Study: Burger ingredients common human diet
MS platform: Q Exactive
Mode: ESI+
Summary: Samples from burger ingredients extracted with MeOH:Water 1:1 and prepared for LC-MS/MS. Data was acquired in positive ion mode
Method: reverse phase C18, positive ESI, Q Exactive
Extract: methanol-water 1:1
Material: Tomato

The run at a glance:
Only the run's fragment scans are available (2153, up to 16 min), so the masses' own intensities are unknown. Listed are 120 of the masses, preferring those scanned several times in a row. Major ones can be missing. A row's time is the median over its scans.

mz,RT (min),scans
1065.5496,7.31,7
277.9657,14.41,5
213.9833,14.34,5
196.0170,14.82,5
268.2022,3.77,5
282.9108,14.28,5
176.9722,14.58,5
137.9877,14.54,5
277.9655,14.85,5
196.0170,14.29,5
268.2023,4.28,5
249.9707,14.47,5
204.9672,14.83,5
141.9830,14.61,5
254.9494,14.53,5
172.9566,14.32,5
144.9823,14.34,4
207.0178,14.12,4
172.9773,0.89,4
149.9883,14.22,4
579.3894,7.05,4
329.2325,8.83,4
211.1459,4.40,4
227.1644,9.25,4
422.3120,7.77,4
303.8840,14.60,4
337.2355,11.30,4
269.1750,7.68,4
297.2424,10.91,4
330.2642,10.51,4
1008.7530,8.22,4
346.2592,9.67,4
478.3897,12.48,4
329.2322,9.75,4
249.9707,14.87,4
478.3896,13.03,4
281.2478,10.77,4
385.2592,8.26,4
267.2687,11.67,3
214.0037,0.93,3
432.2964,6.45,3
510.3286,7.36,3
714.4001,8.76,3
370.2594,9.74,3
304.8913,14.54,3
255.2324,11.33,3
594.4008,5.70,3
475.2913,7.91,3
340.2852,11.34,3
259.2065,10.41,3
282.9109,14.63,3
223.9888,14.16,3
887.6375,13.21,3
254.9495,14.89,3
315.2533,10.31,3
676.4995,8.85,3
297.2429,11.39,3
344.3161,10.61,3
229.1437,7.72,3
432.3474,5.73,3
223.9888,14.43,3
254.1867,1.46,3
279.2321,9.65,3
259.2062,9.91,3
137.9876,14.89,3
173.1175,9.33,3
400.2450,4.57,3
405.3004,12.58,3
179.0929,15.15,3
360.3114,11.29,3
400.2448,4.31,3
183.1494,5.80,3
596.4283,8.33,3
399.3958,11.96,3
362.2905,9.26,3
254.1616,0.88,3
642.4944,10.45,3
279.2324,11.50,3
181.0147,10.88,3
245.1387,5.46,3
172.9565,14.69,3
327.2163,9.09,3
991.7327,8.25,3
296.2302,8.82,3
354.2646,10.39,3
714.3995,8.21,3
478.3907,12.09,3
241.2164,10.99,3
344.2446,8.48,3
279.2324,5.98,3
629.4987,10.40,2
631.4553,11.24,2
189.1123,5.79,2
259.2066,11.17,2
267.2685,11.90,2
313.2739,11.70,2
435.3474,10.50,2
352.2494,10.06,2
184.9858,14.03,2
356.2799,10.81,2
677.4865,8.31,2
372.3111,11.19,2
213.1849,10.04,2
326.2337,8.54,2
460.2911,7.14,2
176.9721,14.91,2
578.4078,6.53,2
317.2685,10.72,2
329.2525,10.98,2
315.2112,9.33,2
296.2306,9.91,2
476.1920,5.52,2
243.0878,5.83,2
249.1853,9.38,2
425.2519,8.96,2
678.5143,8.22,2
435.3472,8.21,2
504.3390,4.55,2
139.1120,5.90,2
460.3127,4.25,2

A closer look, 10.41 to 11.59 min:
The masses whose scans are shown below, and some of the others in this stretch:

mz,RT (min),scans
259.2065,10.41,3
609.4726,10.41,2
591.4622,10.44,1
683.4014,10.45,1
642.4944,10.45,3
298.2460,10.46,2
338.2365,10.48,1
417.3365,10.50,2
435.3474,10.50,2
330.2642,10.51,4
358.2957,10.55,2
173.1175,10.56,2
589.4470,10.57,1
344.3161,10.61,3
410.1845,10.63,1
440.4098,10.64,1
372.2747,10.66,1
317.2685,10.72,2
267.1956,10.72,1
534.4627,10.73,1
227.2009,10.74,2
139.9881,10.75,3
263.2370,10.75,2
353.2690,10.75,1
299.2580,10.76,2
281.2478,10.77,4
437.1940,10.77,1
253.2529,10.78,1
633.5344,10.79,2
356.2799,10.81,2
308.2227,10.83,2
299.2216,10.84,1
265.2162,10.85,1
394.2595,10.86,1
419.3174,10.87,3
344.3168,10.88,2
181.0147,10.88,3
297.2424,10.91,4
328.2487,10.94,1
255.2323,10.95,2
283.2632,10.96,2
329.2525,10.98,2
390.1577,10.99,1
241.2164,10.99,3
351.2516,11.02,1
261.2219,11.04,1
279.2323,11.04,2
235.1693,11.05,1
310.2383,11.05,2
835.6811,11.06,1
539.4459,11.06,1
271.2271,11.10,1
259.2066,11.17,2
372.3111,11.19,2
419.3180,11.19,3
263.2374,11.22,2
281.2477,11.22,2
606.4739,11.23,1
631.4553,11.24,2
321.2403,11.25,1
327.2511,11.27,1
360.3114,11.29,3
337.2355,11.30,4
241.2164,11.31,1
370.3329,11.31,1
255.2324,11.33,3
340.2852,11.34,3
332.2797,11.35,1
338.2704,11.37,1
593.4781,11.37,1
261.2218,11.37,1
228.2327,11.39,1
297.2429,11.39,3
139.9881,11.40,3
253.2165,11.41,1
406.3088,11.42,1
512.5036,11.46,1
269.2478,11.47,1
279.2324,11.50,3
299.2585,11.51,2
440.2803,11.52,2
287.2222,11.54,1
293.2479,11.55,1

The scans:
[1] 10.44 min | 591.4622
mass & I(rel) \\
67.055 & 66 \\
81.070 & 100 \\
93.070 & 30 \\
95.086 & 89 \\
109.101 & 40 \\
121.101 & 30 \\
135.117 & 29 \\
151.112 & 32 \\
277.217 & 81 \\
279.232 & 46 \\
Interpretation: Ion formula C36H63O6+; adduct and structure open. Estimated probability 0.99.
Assigned peaks: m/z 67.055 C5H7+; m/z 81.070 C6H9+; m/z 93.070 C7H9+; m/z 95.086 C7H11+; m/z 109.101 C8H13+; m/z 135.117 C10H15+; m/z 151.112 C10H15O+; m/z 277.217 C18H29O2+; m/z 279.232 C18H31O2+

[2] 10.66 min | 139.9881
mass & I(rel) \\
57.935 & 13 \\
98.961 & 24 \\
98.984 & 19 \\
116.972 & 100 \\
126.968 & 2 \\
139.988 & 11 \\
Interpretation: Likely inorganic or metal-containing ion. Estimated probability 0.80.

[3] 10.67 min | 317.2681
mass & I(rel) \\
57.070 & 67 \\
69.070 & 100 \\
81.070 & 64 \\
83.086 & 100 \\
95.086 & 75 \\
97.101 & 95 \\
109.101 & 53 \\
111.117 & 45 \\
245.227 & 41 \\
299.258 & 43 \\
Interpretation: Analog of FA 18:1; mass difference +34.0055, +H2O2. (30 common, 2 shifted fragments) Ion C18H37O4+, neutral C18H36O4. Treat the relationship as a lead only.
Assigned peaks: m/z 57.070 C4H9+; m/z 69.070 C5H9+; m/z 81.070 C6H9+; m/z 83.086 C6H11+; m/z 95.086 C7H11+; m/z 97.101 C7H13+; m/z 109.101 C8H13+; m/z 111.117 C8H15+; m/z 299.258 C18H35O3+ loss of H2O

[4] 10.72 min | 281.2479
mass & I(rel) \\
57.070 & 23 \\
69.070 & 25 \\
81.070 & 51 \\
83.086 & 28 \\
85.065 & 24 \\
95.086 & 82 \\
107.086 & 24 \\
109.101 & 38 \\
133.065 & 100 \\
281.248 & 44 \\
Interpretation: Ion formula C18H33O2+; adduct and structure open. Estimated probability 1.00.
Assigned peaks: m/z 57.070 C4H9+; m/z 69.070 C5H9+; m/z 81.070 C6H9+; m/z 83.086 C6H11+; m/z 85.065 C5H9O+; m/z 95.086 C7H11+; m/z 107.086 C8H11+; m/z 109.101 C8H13+; m/z 281.248 C18H33O2+ (precursor)

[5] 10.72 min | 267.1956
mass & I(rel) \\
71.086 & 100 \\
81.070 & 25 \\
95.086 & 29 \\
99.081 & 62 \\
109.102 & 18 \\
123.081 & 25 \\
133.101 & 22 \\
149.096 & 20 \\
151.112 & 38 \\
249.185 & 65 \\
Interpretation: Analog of FA 18:2;O; mass difference -30.0470, -C2H6. (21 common, 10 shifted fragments) Ion C16H27O3+, neutral C16H26O3. The link is tentative.
Assigned peaks: m/z 71.086 C5H11+; m/z 81.070 C6H9+; m/z 95.086 C7H11+; m/z 99.081 C6H11O+; m/z 109.102 C8H13+; m/z 123.081 C8H11O+; m/z 133.101 C10H13+; m/z 151.112 C10H15O+; m/z 249.185 C16H25O2+ loss of H2O

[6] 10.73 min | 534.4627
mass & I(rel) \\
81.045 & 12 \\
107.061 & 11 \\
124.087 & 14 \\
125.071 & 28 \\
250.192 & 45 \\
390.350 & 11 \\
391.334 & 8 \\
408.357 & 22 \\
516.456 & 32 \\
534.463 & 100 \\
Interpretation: Fragments with one fitting formula: 125.071 C6H9N2O+, 124.087 C6H10N3+, 107.061 C6H7N2+, 81.045 C4H5N2+. Formula: undetermined. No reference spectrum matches.

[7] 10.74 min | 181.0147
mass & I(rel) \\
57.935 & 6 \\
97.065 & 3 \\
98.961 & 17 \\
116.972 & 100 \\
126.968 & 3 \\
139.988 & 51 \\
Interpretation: Likely inorganic or metal-containing ion. Estimated probability 0.80.

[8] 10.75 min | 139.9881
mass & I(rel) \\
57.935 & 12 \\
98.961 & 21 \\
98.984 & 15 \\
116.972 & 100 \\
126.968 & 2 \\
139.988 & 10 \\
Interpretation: Likely inorganic or metal-containing ion. Estimated probability 0.80.

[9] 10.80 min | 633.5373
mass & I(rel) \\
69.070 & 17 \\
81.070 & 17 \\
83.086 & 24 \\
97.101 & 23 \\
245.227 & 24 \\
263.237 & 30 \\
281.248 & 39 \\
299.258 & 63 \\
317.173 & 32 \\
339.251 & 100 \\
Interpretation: Fragments with one fitting formula: 97.101 C7H13+, 83.086 C6H11+, 81.070 C6H9+, 69.070 C5H9+. Formula: undetermined. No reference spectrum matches.

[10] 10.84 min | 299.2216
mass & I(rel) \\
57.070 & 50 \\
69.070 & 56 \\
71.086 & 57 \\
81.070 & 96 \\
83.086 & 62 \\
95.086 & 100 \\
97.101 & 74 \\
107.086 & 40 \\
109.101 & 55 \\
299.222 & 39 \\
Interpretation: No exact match. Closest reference: FA 18:2;O ([M+H]+ 297.2424), shifted by +1.9793 (+O -CH2). (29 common, 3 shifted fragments) Ion C17H31O4+, neutral C17H30O4. The formula is firmer than the structure.
Assigned peaks: m/z 57.070 C4H9+; m/z 69.070 C5H9+; m/z 71.086 C5H11+; m/z 81.070 C6H9+; m/z 83.086 C6H11+; m/z 95.086 C7H11+; m/z 97.101 C7H13+; m/z 107.086 C8H11+; m/z 109.101 C8H13+; m/z 299.222 C17H31O4+ (precursor)

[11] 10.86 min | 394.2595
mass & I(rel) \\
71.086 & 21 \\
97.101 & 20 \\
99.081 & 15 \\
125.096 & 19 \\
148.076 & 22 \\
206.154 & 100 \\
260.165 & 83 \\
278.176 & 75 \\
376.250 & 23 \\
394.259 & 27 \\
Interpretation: Ion formula C22H36NO5+; adduct and structure open. Estimated probability 0.99.
Assigned peaks: m/z 71.086 C5H11+; m/z 97.101 C7H13+; m/z 99.081 C6H11O+; m/z 125.096 C8H13O+; m/z 148.076 C9H10NO+; m/z 206.154 C13H20NO+; m/z 260.165 C16H22NO2+; m/z 278.176 C16H24NO3+; m/z 376.250 C22H34NO4+ loss of H2O; m/z 394.259 C22H36NO5+ (precursor)

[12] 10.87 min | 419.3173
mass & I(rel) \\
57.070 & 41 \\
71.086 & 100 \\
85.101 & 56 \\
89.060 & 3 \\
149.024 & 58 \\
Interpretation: Fragments with one fitting formula: 85.101 C6H13+, 71.086 C5H11+, 57.070 C4H9+. Ranked ion formulas (unconfirmed): C26H43O4+, score 0.35. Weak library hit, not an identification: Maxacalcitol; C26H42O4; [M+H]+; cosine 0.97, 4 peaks.

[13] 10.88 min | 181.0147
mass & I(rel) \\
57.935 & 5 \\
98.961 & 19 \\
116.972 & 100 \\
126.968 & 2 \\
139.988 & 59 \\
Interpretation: Likely inorganic or metal-containing ion. Estimated probability 0.80.

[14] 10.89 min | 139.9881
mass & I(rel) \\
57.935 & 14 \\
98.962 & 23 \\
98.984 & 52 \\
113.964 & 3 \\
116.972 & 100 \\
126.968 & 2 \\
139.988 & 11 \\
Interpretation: Likely inorganic or metal-containing ion. Estimated probability 0.80.

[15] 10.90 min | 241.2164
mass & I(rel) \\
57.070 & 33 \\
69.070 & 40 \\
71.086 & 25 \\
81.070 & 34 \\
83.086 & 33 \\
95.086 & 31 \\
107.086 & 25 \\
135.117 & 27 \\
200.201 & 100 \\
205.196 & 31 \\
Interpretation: Ion formula C15H29O2+; adduct and structure open. Estimated probability 1.00.
Assigned peaks: m/z 57.070 C4H9+; m/z 69.070 C5H9+; m/z 71.086 C5H11+; m/z 81.070 C6H9+; m/z 83.086 C6H11+; m/z 95.086 C7H11+; m/z 107.086 C8H11+; m/z 205.196 C15H25+ loss of 2 H2O

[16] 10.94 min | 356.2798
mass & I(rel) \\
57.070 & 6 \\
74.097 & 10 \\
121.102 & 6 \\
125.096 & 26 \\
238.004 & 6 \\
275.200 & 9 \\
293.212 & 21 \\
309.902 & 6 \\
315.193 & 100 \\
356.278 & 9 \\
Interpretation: Ion formula C20H38NO4+; adduct and structure open. This scan alone may not settle the call. Much of the strong signal is not assigned to this ion.

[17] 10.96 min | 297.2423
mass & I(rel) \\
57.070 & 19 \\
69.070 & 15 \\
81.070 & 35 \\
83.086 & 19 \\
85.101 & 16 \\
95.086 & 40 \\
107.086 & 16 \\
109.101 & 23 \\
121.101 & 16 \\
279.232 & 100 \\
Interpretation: Tentatively the lipid FA 18:2;O (C18H32O3, [M+H]+). Estimated probability 0.54.
Assigned peaks: m/z 57.070 C4H9+; m/z 69.070 C5H9+; m/z 81.070 C6H9+; m/z 83.086 C6H11+; m/z 85.101 C6H13+; m/z 95.086 C7H11+; m/z 107.086 C8H11+; m/z 109.101 C8H13+; m/z 279.232 C18H31O2+ loss of H2O

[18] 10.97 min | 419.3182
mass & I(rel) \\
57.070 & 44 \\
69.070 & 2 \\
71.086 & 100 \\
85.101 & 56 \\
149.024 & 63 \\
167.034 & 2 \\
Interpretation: Fragments with one fitting formula: 85.101 C6H13+, 71.086 C5H11+, 57.070 C4H9+. Ranked ion formulas (unconfirmed): C23H47O4S+, score 0.09. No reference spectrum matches.

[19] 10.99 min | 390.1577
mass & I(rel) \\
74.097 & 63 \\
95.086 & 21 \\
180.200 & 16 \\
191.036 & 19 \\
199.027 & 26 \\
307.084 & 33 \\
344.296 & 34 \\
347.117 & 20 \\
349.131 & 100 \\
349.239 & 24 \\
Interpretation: Fragments with one fitting formula: 95.086 C7H11+, 74.097 C4H12N+. Formula: undetermined. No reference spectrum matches.

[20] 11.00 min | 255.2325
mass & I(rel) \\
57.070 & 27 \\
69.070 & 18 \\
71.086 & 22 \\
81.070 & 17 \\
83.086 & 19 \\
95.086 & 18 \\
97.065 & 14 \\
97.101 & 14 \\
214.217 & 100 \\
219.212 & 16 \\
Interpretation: Ion formula C16H31O2+; adduct and structure open. Estimated probability 1.00. Likely class: Fatty Acyls.
Assigned peaks: m/z 57.070 C4H9+; m/z 69.070 C5H9+; m/z 71.086 C5H11+; m/z 81.070 C6H9+; m/z 83.086 C6H11+; m/z 95.086 C7H11+; m/z 97.065 C6H9O+; m/z 97.101 C7H13+; m/z 219.212 C16H27+ loss of 2 H2O

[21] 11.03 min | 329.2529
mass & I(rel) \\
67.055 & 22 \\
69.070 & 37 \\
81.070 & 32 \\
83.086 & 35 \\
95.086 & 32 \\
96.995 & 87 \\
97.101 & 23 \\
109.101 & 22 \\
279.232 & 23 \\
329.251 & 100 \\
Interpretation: Fragments with one fitting formula: 109.101 C8H13+, 97.101 C7H13+, 95.086 C7H11+, 83.086 C6H11+, 81.070 C6H9+, 69.070 C5H9+, 67.055 C5H7+. Formula: undetermined. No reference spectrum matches.

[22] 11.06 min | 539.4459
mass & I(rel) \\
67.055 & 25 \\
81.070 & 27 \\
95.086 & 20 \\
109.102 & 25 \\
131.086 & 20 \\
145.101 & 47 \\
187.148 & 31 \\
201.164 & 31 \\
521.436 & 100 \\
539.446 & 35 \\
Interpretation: Ion formula probably C36H59O3+. Estimated probability 0.78.
Assigned peaks: m/z 67.055 C5H7+; m/z 81.070 C6H9+; m/z 95.086 C7H11+; m/z 109.102 C8H13+; m/z 131.086 C10H11+; m/z 145.101 C11H13+; m/z 187.148 C14H19+; m/z 201.164 C15H21+; m/z 521.436 C36H57O2+ loss of H2O; m/z 539.446 C36H59O3+ (precursor)

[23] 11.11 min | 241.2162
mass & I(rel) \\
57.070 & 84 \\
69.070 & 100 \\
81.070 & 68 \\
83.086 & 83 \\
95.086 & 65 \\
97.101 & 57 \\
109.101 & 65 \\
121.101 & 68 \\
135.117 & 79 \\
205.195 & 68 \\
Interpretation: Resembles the [M+H]+ spectrum of FA 14:1 (m/z 227.2006); the precursor differs by +CH2. 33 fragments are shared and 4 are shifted. Ion C15H29O2+, neutral C15H28O2. Suggests one more CH2 (methylated form or homolog).
Assigned peaks: m/z 57.070 C4H9+; m/z 69.070 C5H9+; m/z 81.070 C6H9+; m/z 83.086 C6H11+; m/z 95.086 C7H11+; m/z 97.101 C7H13+; m/z 109.101 C8H13+; m/z 205.195 C15H25+ loss of 2 H2O

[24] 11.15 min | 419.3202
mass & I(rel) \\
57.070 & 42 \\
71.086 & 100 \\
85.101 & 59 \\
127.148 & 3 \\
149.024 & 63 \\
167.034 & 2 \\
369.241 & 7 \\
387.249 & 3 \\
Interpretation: Fragments with one fitting formula: 85.101 C6H13+, 71.086 C5H11+, 57.070 C4H9+. Ranked ion formulas (unconfirmed): C23H47O4S+, score 0.13. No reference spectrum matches.

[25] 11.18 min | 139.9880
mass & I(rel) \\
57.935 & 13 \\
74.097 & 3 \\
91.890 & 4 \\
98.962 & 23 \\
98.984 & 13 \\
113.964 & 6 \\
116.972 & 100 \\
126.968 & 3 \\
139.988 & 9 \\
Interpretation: Likely inorganic or metal-containing ion. Estimated probability 0.80.

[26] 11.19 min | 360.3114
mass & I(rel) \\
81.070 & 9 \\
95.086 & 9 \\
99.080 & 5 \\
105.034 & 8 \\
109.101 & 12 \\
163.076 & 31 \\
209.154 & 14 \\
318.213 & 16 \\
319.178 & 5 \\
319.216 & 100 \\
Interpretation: Fragments with one fitting formula: 109.101 C8H13+, 95.086 C7H11+, 81.070 C6H9+. Formula: undetermined. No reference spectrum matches.

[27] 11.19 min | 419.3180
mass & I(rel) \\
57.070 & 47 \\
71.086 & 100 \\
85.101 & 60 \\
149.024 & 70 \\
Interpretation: Fragments with one fitting formula: 85.101 C6H13+, 71.086 C5H11+, 57.070 C4H9+. Formula: undetermined. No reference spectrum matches.

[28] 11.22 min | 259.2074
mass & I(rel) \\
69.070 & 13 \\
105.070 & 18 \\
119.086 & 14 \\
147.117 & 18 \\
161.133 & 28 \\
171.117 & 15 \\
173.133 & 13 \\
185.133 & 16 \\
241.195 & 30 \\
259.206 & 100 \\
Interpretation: Fragments with one fitting formula: 173.133 C13H17+, 171.117 C13H15+, 161.133 C12H17+, 147.117 C11H15+, 119.086 C9H11+, 105.070 C8H9+, 69.070 C5H9+. Formula: undetermined. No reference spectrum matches.

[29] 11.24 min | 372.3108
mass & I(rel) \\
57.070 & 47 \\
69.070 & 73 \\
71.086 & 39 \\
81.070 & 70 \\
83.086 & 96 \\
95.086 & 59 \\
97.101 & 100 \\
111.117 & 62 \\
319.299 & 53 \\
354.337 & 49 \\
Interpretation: Ion formula C21H42NO4+; adduct and structure open. Estimated probability 1.00. Likely class: Fatty Acyls.
Assigned peaks: m/z 57.070 C4H9+; m/z 69.070 C5H9+; m/z 71.086 C5H11+; m/z 81.070 C6H9+; m/z 83.086 C6H11+; m/z 95.086 C7H11+; m/z 97.101 C7H13+; m/z 111.117 C8H15+

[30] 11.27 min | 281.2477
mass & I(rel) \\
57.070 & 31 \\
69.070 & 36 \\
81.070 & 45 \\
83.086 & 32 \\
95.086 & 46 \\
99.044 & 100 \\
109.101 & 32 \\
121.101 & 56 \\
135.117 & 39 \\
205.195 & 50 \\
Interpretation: Ion formula C18H33O2+; adduct and structure open. Estimated probability 1.00.
Ranked candidates for C18H32O2 [M+H]+: octadec-9-ene-2,5-dione, CCCCCCCCC=CCCCC(=O)CCC(C)=O (6%); something else (94%)
Assigned peaks: m/z 57.070 C4H9+; m/z 69.070 C5H9+; m/z 81.070 C6H9+; m/z 83.086 C6H11+; m/z 95.086 C7H11+; m/z 99.044 C5H7O2+; m/z 109.101 C8H13+; m/z 135.117 C10H15+; m/z 205.195 C15H25+ loss of C3H8O2

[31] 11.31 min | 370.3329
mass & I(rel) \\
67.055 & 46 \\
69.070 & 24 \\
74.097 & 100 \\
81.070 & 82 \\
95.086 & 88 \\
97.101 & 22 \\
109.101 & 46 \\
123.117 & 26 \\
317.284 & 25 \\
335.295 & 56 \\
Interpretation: Likely formula C22H43NO3 ([M+H]+, ion C22H44NO3+). Estimated probability 0.80.
Assigned peaks: m/z 67.055 C5H7+; m/z 69.070 C5H9+; m/z 74.097 C4H12N+; m/z 81.070 C6H9+; m/z 95.086 C7H11+; m/z 97.101 C7H13+; m/z 109.101 C8H13+; m/z 123.117 C9H15+; m/z 317.284 C22H37O+ loss of 2 H2O + NH3; m/z 335.295 C22H39O2+ loss of H2O + NH3

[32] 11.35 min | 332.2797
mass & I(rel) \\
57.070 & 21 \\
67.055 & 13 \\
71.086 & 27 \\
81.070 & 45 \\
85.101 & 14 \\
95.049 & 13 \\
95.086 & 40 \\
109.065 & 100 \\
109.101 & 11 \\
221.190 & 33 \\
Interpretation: Likely formula C18H34O4 ([M+NH4]+, ion C18H38NO4+). Estimated probability 0.92.
Assigned peaks: m/z 57.070 C4H9+; m/z 67.055 C5H7+; m/z 71.086 C5H11+; m/z 81.070 C6H9+; m/z 85.101 C6H13+; m/z 95.049 C6H7O+; m/z 95.086 C7H11+; m/z 109.065 C7H9O+; m/z 109.101 C8H13+; m/z 221.190 C15H25O+

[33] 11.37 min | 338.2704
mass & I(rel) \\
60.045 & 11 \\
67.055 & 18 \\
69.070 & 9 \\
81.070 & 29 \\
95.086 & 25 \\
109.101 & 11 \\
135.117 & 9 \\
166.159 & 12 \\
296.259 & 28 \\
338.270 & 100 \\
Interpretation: Ion formula C20H36NO3+; adduct and structure open. Estimated probability 1.00.
Assigned peaks: m/z 60.045 C2H6NO+; m/z 67.055 C5H7+; m/z 69.070 C5H9+; m/z 81.070 C6H9+; m/z 95.086 C7H11+; m/z 109.101 C8H13+; m/z 135.117 C10H15+; m/z 166.159 C11H20N+; m/z 296.259 C18H34NO2+ loss of C2H2O; m/z 338.270 C20H36NO3+ (precursor)

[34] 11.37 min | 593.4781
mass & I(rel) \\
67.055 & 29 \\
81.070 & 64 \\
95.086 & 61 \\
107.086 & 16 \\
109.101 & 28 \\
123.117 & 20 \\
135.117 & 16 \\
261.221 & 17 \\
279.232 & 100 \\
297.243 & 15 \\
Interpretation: Ion formula C36H65O6+; adduct and structure open. Estimated probability 0.99.
Assigned peaks: m/z 67.055 C5H7+; m/z 81.070 C6H9+; m/z 95.086 C7H11+; m/z 107.086 C8H11+; m/z 109.101 C8H13+; m/z 123.117 C9H15+; m/z 135.117 C10H15+; m/z 261.221 C18H29O+; m/z 279.232 C18H31O2+; m/z 297.243 C18H33O3+

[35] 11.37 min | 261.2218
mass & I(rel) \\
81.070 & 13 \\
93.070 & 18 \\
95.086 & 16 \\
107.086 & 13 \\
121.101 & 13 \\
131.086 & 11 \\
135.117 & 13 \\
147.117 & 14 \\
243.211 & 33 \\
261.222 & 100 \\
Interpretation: Ion formula C18H29O+; adduct and structure open. Estimated probability 1.00. Likely class: Fatty Acyls.
Assigned peaks: m/z 81.070 C6H9+; m/z 93.070 C7H9+; m/z 95.086 C7H11+; m/z 107.086 C8H11+; m/z 131.086 C10H11+; m/z 135.117 C10H15+; m/z 147.117 C11H15+; m/z 243.211 C18H27+ loss of H2O; m/z 261.222 C18H29O+ (precursor)

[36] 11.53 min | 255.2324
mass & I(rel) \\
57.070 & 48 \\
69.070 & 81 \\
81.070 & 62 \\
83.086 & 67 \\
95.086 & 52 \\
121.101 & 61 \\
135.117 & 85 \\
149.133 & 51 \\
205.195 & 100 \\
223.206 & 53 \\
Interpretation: Likely formula C16H30O2 ([M+H]+, ion C16H31O2+). Estimated probability 0.70. Likely class: Fatty Acyls.
Ranked candidates for C16H32O3 [M+H-H2O]+: methyl 10-hydroxypentadecanoate, CCCCCC(O)CCCCCCCCC(=O)OC (6%); methyl 8-hydroxypentadecanoate, CCCCCCCC(O)CCCCCCC(=O)OC (5%); methyl 7-hydroxypentadecanoate, CCCCCCCCC(O)CCCCCC(=O)OC (5%); methyl 9-hydroxypentadecanoate, CCCCCCC(O)CCCCCCCC(=O)OC (5%); something else (79%)
Assigned peaks: m/z 57.070 C4H9+; m/z 69.070 C5H9+; m/z 81.070 C6H9+; m/z 83.086 C6H11+; m/z 95.086 C7H11+; m/z 135.117 C10H15+; m/z 205.195 C15H25+; m/z 223.206 C15H27O+ loss of CH4O

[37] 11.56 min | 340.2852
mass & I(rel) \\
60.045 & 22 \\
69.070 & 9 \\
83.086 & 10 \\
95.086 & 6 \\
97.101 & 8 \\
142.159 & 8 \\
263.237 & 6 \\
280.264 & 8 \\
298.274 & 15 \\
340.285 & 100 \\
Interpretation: Likely formula C20H37NO3 ([M+H]+, ion C20H38NO3+). Estimated probability 0.80.
Assigned peaks: m/z 60.045 C2H6NO+; m/z 69.070 C5H9+; m/z 83.086 C6H11+; m/z 95.086 C7H11+; m/z 97.101 C7H13+; m/z 142.159 C9H20N+; m/z 263.237 C18H31O+ loss of C2H7NO2; m/z 280.264 C18H34NO+ loss of C2H4O2; m/z 298.274 C18H36NO2+ loss of C2H2O; m/z 340.285 C20H38NO3+ (precursor)

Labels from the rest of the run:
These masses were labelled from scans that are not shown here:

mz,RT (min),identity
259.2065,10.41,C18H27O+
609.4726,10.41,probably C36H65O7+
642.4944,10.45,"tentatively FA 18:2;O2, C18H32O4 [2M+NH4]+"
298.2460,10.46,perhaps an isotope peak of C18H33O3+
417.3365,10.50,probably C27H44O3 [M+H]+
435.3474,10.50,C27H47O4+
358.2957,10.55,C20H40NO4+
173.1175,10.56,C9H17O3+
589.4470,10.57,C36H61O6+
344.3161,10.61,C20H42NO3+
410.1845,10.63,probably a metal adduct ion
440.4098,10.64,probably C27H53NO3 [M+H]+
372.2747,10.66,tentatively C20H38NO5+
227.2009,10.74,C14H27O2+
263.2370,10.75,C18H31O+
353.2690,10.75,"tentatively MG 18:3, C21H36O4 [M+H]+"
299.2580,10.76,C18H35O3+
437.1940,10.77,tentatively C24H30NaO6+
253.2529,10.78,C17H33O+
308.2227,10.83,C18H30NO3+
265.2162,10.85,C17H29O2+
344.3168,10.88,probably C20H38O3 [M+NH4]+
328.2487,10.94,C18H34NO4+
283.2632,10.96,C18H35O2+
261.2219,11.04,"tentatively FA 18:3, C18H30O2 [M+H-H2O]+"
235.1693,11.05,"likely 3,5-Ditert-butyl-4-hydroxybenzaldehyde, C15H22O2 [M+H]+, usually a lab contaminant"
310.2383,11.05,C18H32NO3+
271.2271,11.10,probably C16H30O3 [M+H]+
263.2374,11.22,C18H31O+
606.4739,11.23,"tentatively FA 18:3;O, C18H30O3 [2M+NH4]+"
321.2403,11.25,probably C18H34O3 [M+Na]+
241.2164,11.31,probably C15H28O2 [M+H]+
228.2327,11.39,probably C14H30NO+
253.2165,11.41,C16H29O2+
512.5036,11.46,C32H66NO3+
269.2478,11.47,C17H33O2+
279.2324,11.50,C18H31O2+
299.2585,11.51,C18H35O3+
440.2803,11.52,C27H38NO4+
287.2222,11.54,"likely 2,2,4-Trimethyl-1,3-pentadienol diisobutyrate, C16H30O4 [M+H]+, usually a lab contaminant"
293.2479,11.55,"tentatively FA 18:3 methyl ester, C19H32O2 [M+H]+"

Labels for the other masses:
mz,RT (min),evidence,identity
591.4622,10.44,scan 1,C36H63O6+
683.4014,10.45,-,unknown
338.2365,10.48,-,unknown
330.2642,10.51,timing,probably [M+NH4]+ of the molecule that gives 642.4944 (tentatively FA 18:2;O2)
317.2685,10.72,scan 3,C18H37O4+
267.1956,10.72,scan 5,C16H27O3+
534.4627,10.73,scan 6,unknown
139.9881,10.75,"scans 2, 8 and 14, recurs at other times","probably an inorganic or metal-containing ion (perhaps background, or a peak's tail)"
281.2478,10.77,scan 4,C18H33O2+
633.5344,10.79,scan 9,unknown
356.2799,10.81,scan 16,probably C20H38NO4+ (the spectrum may be mixed)
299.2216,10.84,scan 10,probably C17H30O4 [M+H]+
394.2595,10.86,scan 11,C22H36NO5+
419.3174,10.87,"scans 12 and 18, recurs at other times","unknown (perhaps background, or a peak's tail)"
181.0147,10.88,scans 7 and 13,probably an inorganic or metal-containing ion
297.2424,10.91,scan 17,"tentatively FA 18:2;O, C18H32O3 [M+H]+"
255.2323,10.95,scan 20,C16H31O2+
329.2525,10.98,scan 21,unknown
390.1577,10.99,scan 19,unknown
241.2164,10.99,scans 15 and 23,probably C15H28O2 [M+H]+
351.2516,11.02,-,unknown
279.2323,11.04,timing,probably [M+H]+ of the molecule that gives 261.2219 (tentatively FA 18:3)
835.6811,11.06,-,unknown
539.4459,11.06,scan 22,tentatively C36H59O3+
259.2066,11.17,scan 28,unknown
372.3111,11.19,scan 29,C21H42NO4+
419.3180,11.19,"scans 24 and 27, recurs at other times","unknown (perhaps background, or a peak's tail)"
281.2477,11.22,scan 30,C18H33O2+
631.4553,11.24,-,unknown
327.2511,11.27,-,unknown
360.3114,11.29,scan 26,unknown
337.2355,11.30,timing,probably [M+Na]+ of the molecule that gives 332.2797 (C18H34O4)
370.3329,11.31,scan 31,probably C22H43NO3 [M+H]+
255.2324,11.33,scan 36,probably C16H30O2 [M+H]+
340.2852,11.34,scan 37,probably C20H37NO3 [M+H]+
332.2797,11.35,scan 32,probably C18H34O4 [M+NH4]+
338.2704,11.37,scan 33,C20H36NO3+
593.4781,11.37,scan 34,C36H65O6+
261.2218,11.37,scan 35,C18H29O+
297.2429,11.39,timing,probably [M+H-H2O]+ of the molecule that gives 332.2797 (C18H34O4)
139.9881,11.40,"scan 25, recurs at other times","probably an inorganic or metal-containing ion (perhaps background, or a peak's tail)"
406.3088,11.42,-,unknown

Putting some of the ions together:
- At 10.45 min, 2 masses probably come from one molecule, tentatively FA 18:2;O2 (C18H32O4): 642.4944 [2M+NH4]+ and 330.2642 [M+NH4]+.
- At 11.04 min, 2 masses probably come from one molecule, tentatively FA 18:3 (C18H30O2): 261.2219 [M+H-H2O]+ and 279.2323 [M+H]+.
- At 11.35 min, 3 masses probably come from one molecule, C18H34O4: 332.2797 [M+NH4]+, 337.2355 [M+Na]+ and 297.2429 [M+H-H2O]+.